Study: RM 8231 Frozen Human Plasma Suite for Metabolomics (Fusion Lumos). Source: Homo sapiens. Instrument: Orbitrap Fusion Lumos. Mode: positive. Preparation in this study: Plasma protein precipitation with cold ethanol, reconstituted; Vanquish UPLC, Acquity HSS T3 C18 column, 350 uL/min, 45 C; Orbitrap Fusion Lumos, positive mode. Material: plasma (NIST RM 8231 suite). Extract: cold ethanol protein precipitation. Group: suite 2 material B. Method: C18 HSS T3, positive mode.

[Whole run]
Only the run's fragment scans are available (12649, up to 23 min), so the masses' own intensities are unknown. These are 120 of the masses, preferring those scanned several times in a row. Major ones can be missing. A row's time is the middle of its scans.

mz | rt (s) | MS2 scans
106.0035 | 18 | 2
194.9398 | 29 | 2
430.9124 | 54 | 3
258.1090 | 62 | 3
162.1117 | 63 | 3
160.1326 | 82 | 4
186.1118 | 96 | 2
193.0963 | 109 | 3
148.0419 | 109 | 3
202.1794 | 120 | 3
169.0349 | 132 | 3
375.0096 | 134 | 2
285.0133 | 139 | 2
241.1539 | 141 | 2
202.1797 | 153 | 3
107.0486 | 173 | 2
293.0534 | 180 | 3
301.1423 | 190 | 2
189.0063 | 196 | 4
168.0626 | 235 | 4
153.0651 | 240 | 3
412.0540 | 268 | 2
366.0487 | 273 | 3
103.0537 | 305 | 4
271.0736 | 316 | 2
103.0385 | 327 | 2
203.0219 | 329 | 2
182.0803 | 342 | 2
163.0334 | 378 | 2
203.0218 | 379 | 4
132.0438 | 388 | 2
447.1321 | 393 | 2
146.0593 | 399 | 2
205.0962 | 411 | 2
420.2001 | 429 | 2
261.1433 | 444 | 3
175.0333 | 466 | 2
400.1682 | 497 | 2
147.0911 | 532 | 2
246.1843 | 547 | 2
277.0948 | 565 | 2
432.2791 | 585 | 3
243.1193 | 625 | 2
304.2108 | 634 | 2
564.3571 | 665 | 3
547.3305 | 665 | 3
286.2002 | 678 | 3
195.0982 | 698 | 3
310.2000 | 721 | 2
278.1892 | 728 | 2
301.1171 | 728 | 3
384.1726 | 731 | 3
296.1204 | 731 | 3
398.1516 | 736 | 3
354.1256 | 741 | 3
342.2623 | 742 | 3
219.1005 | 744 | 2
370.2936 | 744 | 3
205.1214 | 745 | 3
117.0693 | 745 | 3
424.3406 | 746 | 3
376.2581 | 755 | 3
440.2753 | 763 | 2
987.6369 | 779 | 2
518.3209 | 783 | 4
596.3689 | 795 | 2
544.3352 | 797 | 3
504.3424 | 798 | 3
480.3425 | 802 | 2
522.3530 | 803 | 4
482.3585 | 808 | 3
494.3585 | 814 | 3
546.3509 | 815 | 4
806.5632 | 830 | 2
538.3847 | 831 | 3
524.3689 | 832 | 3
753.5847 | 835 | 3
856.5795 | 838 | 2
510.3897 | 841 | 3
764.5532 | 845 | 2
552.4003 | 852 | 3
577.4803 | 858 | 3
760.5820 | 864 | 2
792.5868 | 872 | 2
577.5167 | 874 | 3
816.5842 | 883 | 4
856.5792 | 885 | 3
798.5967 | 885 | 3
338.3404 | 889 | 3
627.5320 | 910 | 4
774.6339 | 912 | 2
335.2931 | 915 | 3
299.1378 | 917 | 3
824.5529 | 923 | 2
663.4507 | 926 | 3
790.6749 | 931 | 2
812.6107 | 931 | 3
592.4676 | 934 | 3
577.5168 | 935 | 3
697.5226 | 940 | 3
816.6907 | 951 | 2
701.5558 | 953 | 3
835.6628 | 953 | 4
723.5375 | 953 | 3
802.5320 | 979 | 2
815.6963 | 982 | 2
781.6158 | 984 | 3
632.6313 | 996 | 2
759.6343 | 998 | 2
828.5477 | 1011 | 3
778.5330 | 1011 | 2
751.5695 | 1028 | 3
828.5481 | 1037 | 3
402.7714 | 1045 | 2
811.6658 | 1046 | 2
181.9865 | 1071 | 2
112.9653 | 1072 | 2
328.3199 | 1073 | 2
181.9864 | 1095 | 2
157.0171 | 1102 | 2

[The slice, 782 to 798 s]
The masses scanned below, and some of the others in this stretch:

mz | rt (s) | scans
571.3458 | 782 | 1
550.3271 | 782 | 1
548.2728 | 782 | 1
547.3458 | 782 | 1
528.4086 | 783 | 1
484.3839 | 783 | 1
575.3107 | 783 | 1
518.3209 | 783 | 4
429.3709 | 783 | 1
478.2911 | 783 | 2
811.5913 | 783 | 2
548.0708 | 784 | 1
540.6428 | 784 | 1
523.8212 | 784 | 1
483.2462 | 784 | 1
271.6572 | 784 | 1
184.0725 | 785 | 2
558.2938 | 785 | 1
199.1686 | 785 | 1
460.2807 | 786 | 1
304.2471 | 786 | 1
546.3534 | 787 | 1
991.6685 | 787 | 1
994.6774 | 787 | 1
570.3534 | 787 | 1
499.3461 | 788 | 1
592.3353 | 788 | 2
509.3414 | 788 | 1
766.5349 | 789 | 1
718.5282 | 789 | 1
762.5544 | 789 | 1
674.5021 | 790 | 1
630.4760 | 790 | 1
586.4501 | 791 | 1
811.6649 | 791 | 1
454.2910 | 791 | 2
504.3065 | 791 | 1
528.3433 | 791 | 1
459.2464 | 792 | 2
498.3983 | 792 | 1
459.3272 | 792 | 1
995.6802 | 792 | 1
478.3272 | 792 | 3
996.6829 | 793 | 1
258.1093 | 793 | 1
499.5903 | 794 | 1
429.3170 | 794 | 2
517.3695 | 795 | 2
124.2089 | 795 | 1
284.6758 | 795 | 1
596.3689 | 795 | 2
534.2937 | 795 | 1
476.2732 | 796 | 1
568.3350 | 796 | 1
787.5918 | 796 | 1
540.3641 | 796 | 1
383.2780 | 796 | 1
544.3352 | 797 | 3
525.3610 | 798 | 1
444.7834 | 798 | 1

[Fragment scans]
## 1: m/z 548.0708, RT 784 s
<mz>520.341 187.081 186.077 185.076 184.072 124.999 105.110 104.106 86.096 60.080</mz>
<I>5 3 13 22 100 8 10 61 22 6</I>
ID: Fragments with one fitting formula: 104.106 C5H14NO+, 86.096 C5H12N+, 60.080 C3H10N+. Commonly read as 104.106 (choline), though other structures fit.

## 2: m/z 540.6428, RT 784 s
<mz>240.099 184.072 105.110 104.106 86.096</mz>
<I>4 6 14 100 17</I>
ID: Fragments with one fitting formula: 104.106 C5H14NO+, 86.096 C5H12N+. Commonly read as 104.106 (choline), though other structures fit.

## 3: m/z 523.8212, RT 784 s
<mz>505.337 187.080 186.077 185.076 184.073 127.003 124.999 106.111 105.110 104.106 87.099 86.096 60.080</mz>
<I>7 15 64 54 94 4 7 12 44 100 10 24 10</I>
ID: Fragments with one fitting formula: 104.106 C5H14NO+, 86.096 C5H12N+, 60.080 C3H10N+. Commonly read as 104.106 (choline), though other structures fit.

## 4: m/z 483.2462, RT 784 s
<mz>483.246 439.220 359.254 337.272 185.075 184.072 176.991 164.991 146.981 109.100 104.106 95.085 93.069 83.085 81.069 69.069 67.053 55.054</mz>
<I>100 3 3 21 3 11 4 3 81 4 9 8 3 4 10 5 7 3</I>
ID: The ion is C23H41NaO7P+. Another ion of the same compound would help confirm this.
Assigned peaks: 67.053: C5H7+; 69.069: C5H9+; 81.069: C6H9+; 83.085: C6H11+; 93.069: C7H9+; 95.085: C7H11+; 109.100: C8H13+; 146.981: C2H5NaO4P+; 176.991: C3H7NaO5P+; 337.272: C21H37O3+; 483.246: C23H41NaO7P+ (precursor)

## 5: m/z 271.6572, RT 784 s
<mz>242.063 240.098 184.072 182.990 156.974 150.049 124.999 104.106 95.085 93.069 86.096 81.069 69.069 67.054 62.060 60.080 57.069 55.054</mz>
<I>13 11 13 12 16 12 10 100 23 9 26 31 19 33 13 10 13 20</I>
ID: Fragments with one fitting formula: 69.069 C5H9+, 67.054 C5H7+, 62.060 C2H8NO+, 60.080 C3H10N+, 57.069 C4H9+, 55.054 C4H7+.

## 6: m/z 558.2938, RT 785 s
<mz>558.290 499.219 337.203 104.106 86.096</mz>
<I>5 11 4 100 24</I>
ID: A weak lead: LPC 18:2, C26H50NO7P, [M+K]+.
Assigned peaks: 86.096: C5H12N+; 104.106: C5H14NO+; 499.219: C23H41KO7P+; 558.290: C26H50KNO7P+ (precursor)

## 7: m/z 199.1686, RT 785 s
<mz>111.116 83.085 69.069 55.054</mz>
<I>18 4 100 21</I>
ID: The ion is C12H23O2+.
Assigned peaks: 55.054: C4H7+; 69.069: C5H9+; 111.116: C8H15+

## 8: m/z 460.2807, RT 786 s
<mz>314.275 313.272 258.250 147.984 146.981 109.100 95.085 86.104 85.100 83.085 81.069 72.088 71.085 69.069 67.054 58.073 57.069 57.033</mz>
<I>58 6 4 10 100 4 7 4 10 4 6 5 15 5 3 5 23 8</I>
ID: Best ion formula, uncertain: C23H43NO6P+. Another ion of the same compound would help confirm this.

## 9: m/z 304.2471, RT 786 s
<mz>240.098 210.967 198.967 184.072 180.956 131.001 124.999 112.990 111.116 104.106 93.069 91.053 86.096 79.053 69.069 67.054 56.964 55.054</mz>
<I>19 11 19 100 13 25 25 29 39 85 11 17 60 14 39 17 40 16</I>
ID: Fragments with one fitting formula: 111.116 C8H15+, 104.106 C5H14NO+, 93.069 C7H9+, 91.053 C7H7+, 86.096 C5H12N+, 79.053 C6H7+, 69.069 C5H9+, 67.054 C5H7+, 55.054 C4H7+. Commonly read as 104.106 (choline), 91.053 (benzyl or tropylium), though other structures fit.

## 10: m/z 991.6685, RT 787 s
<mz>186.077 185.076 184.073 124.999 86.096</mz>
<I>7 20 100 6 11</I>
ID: Best ion formula, uncertain: C48H101N2O14P2+.
Assigned peaks: 86.096: C5H12N+; 124.999: C2H6O4P+; 184.073: C5H15NO4P+

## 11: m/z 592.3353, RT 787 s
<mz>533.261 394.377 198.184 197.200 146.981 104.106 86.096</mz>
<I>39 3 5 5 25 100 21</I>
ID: Likely the lipid LPC 22:5 (C30H52NO7P, [M+Na]+).
Assigned peaks: 86.096: C5H12N+; 104.106: C5H14NO+; 146.981: C2H5NaO4P+; 198.184: C12H24NO+; 533.261: C27H43NaO7P+

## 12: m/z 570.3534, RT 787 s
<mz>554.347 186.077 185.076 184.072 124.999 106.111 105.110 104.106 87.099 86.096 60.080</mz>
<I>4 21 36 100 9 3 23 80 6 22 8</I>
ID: Appears at about the same time as scan 11, and together they fit one molecule, C30H52NO7P, as [M+Na]+ there and [M+H]+ here. [M+H]+ of LPC 22:5, C30H52NO7P (rule-based lipid annotation). Double-bond position and branching are not determined.
Assigned peaks: 60.080: C3H10N+; 86.096: C5H12N+; 104.106: C5H14NO+; 124.999: C2H6O4P+; 184.072: C5H15NO4P+

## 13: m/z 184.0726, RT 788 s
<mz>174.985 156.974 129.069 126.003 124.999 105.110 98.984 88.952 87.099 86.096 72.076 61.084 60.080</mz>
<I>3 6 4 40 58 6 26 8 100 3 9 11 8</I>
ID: The ion is C5H15NO4P+. Some main peaks are unassigned, so the spectrum may be mixed.

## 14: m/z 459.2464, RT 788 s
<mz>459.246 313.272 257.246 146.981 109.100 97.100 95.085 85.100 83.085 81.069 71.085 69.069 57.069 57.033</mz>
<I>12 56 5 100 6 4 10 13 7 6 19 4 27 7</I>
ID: Best ion formula, uncertain: C21H41NaO7P+. Likely class: Glycerophospholipids.
Chance of each structure for C21H41O7P [M+Na]+: CCCCCCCCCCCCCCCC(=O)OCC(O)COP1(=O)OCCO1 (in silico): 0.12; other: 0.88
Assigned peaks: 57.033: C3H5O+; 57.069: C4H9+; 69.069: C5H9+; 71.085: C5H11+; 81.069: C6H9+; 83.085: C6H11+; 85.100: C6H13+; 95.085: C7H11+; 109.100: C8H13+; 146.981: C2H5NaO4P+; 257.246: C16H33O2+; 313.272: C19H37O3+; 459.246: C21H41NaO7P+ (precursor)

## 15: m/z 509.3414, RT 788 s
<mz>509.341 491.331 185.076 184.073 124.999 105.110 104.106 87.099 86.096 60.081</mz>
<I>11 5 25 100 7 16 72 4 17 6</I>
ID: A weak lead: LPC 17:1, C25H50NO7P, [M+H]+. What was isolated is the M+1 isotope of that ion.

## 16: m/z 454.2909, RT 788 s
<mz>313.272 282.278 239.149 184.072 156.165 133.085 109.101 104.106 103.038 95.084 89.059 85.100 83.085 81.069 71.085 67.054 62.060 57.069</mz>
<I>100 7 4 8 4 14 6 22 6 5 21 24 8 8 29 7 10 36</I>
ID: The ion is C21H45NO7P+.
Assigned peaks: 57.069: C4H9+; 62.060: C2H8NO+; 67.054: C5H7+; 71.085: C5H11+; 81.069: C6H9+; 83.085: C6H11+; 85.100: C6H13+; 89.059: C4H9O2+; 95.084: C7H11+; 103.038: C4H7O3+; 104.106: C5H14NO+; 109.101: C8H13+; 133.085: C6H13O3+; 184.072: C5H15NO4P+; 282.278: C18H36NO+; 313.272: C19H37O3+

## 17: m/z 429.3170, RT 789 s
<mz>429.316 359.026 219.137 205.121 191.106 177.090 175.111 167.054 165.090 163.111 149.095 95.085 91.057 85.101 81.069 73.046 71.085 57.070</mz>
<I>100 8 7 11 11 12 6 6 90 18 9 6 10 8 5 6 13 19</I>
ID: Likely siloxane background ion. This scan alone may not settle the call.

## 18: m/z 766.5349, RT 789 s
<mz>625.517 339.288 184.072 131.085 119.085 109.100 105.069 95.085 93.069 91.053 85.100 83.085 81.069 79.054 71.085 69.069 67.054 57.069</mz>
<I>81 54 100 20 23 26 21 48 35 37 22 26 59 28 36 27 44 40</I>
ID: The ion is C43H77NO8P+. Likely class: Glycerophospholipids.
Assigned peaks: 57.069: C4H9+; 67.054: C5H7+; 69.069: C5H9+; 71.085: C5H11+; 79.054: C6H7+; 81.069: C6H9+; 83.085: C6H11+; 85.100: C6H13+; 91.053: C7H7+; 93.069: C7H9+; 95.085: C7H11+; 105.069: C8H9+; 109.100: C8H13+; 119.085: C9H11+; 131.085: C10H11+; 184.072: C5H15NO4P+; 339.288: C24H37N+•

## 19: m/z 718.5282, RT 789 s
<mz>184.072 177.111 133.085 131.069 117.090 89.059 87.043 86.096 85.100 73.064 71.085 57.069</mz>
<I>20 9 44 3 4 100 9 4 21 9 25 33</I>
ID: Likely formula C35H72O13 ([M+NH4]+, ion C35H76NO13+). Likely class: Organooxygen compounds.
Chance of each structure for C35H72O13 [M+NH4]+: CCCCCCCCCCCOCCOCCOCCOCCOCCOCCOCCOCCOCCOCCOCCOCCO: 0.48; other: 0.52
Assigned peaks: 57.069: C4H9+; 71.085: C5H11+; 73.064: C4H9O+; 85.100: C6H13+; 87.043: C4H7O2+; 89.059: C4H9O2+; 133.085: C6H13O3+; 177.111: C8H17O4+

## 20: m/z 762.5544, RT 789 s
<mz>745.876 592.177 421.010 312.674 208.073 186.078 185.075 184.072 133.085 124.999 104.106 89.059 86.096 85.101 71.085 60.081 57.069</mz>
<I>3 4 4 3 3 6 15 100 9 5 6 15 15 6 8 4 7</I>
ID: Fragments with one fitting formula: 133.085 C6H13O3+, 104.106 C5H14NO+, 89.059 C4H9O2+, 86.096 C5H12N+, 85.101 C6H13+, 71.085 C5H11+, 57.069 C4H9+. Commonly read as 89.059 (polyethylene glycol unit), though other structures fit.

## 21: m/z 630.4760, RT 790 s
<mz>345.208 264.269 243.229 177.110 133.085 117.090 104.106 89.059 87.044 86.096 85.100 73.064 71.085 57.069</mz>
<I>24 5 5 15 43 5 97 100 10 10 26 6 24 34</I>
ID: The ion is C31H68NO11+. Likely class: Organooxygen compounds.
Assigned peaks: 57.069: C4H9+; 71.085: C5H11+; 73.064: C4H9O+; 85.100: C6H13+; 87.044: C4H7O2+; 89.059: C4H9O2+; 117.090: C6H13O2+; 133.085: C6H13O3+; 177.110: C8H17O4+; 243.229: C15H31O2+

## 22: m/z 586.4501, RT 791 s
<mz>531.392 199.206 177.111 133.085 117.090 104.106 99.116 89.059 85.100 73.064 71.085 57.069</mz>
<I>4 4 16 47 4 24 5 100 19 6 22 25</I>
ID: The ion is C29H64NO10+. Likely class: Organooxygen compounds.
Assigned peaks: 57.069: C4H9+; 71.085: C5H11+; 73.064: C4H9O+; 85.100: C6H13+; 89.059: C4H9O2+; 99.116: C7H15+; 117.090: C6H13O2+; 133.085: C6H13O3+; 177.111: C8H17O4+

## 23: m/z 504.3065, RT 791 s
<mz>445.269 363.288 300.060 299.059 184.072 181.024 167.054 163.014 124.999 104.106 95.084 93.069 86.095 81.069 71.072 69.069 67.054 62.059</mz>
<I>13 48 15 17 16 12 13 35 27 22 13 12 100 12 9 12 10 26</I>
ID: The ion is C25H47NO7P+. Likely class: Glycerophospholipids. May be an in-source fragment.
Assigned peaks: 62.059: C2H8NO+; 67.054: C5H7+; 69.069: C5H9+; 81.069: C6H9+; 86.095: C5H12N+; 93.069: C7H9+; 95.084: C7H11+; 104.106: C5H14NO+; 124.999: C2H6O4P+; 163.014: C5H8O4P+; 181.024: C5H10O5P+; 184.072: C5H15NO4P+; 363.288: C23H39O3+; 445.269: C23H42O6P+

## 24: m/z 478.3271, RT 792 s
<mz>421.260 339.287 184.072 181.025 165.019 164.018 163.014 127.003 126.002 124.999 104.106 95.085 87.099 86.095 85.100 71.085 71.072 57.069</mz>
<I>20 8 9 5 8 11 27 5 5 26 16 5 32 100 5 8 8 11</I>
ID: The ion is C24H49NO6P+. Likely class: Glycerophospholipids.
Assigned peaks: 57.069: C4H9+; 71.085: C5H11+; 85.100: C6H13+; 86.095: C5H12N+; 95.085: C7H11+; 104.106: C5H14NO+; 124.999: C2H6O4P+; 163.014: C5H8O4P+; 181.025: C5H10O5P+; 184.072: C5H15NO4P+; 339.287: C21H39O3+

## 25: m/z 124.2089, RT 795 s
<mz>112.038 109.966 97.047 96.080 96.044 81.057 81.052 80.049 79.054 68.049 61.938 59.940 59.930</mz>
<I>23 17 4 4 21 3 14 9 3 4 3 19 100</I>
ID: No annotation.

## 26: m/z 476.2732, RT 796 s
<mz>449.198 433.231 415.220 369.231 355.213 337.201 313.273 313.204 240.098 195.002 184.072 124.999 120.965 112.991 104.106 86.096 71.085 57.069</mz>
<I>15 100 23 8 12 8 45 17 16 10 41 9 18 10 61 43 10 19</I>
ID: Likely the lipid LPE 16:0 (C21H44NO7P, [M+Na]+).
Assigned peaks: 57.069: C4H9+; 71.085: C5H11+; 86.096: C5H12N+; 104.106: C5H14NO+; 195.002: C3H9NaO6P+; 415.220: C19H37NaO6P+; 433.231: C19H39NaO7P+

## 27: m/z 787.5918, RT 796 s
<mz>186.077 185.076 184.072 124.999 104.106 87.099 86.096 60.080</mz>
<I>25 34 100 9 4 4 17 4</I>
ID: Best ion formula, uncertain: C43H84N2O8P+. Another ion of the same compound would help confirm this.
Assigned peaks: 86.096: C5H12N+; 124.999: C2H6O4P+; 184.072: C5H15NO4P+

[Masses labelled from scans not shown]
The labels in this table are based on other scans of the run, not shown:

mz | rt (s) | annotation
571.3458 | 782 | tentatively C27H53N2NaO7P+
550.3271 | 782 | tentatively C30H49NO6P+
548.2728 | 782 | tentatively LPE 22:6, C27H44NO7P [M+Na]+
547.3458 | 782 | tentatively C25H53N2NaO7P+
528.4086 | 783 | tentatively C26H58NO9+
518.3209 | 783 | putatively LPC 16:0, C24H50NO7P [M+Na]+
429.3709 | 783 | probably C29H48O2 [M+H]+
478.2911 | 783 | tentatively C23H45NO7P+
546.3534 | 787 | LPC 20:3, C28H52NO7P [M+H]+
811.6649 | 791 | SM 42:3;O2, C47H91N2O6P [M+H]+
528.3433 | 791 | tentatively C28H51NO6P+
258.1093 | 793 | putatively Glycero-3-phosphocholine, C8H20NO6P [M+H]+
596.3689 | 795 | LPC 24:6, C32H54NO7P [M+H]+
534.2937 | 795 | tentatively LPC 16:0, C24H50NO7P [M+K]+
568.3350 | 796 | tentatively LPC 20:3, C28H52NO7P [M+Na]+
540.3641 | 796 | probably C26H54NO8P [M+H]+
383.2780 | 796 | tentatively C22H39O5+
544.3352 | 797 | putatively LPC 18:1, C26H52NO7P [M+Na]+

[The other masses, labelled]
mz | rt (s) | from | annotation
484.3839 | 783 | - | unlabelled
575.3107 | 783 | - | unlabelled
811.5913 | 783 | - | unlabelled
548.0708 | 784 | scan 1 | unlabelled
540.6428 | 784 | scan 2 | unlabelled
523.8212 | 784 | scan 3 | unlabelled
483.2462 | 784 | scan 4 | probably C23H41NaO7P+
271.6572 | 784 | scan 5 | unlabelled
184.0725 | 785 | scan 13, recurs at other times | probably C5H15NO4P+ (the spectrum may be mixed) (perhaps background, or a peak's tail)
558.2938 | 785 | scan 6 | tentatively LPC 18:2, C26H50NO7P [M+K]+
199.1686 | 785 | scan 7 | C12H23O2+
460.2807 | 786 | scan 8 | tentatively C23H43NO6P+
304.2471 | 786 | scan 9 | unlabelled
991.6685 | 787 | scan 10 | tentatively C48H101N2O14P2+
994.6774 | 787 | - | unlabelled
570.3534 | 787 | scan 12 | LPC 22:5, C30H52NO7P [M+H]+
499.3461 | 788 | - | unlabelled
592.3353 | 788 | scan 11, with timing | probably [M+Na]+ of the molecule that gives 570.3534 (LPC 22:5)
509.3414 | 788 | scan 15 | perhaps an isotope peak of C25H51NO7P+
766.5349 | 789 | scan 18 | C43H77NO8P+
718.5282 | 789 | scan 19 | probably C35H72O13 [M+NH4]+
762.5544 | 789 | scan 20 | unlabelled
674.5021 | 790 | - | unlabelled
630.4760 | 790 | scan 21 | C31H68NO11+
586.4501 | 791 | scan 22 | C29H64NO10+
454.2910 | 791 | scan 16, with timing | probably [M+H]+ of the molecule that gives 476.2732 (likely LPE 16:0)
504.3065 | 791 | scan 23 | C25H47NO7P+
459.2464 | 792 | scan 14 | tentatively C21H41NaO7P+
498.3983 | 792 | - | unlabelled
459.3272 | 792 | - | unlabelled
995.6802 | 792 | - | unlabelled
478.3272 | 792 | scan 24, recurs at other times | C24H49NO6P+ (perhaps background, or a peak's tail)
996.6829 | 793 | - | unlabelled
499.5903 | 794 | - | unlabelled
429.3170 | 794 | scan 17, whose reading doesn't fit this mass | unlabelled
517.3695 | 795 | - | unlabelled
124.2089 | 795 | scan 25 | unlabelled
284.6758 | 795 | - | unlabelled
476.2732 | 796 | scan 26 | likely LPE 16:0, C21H44NO7P [M+Na]+
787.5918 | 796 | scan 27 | tentatively C43H84N2O8P+
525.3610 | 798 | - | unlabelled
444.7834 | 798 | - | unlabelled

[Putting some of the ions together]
- At 787 s, 2 masses probably come from one molecule, LPC 22:5 (C30H52NO7P): 570.3534 [M+H]+ and 592.3353 [M+Na]+.
- At 796 s, 2 masses probably come from one molecule, likely LPE 16:0 (C21H44NO7P): 476.2732 [M+Na]+ and 454.2910 [M+H]+.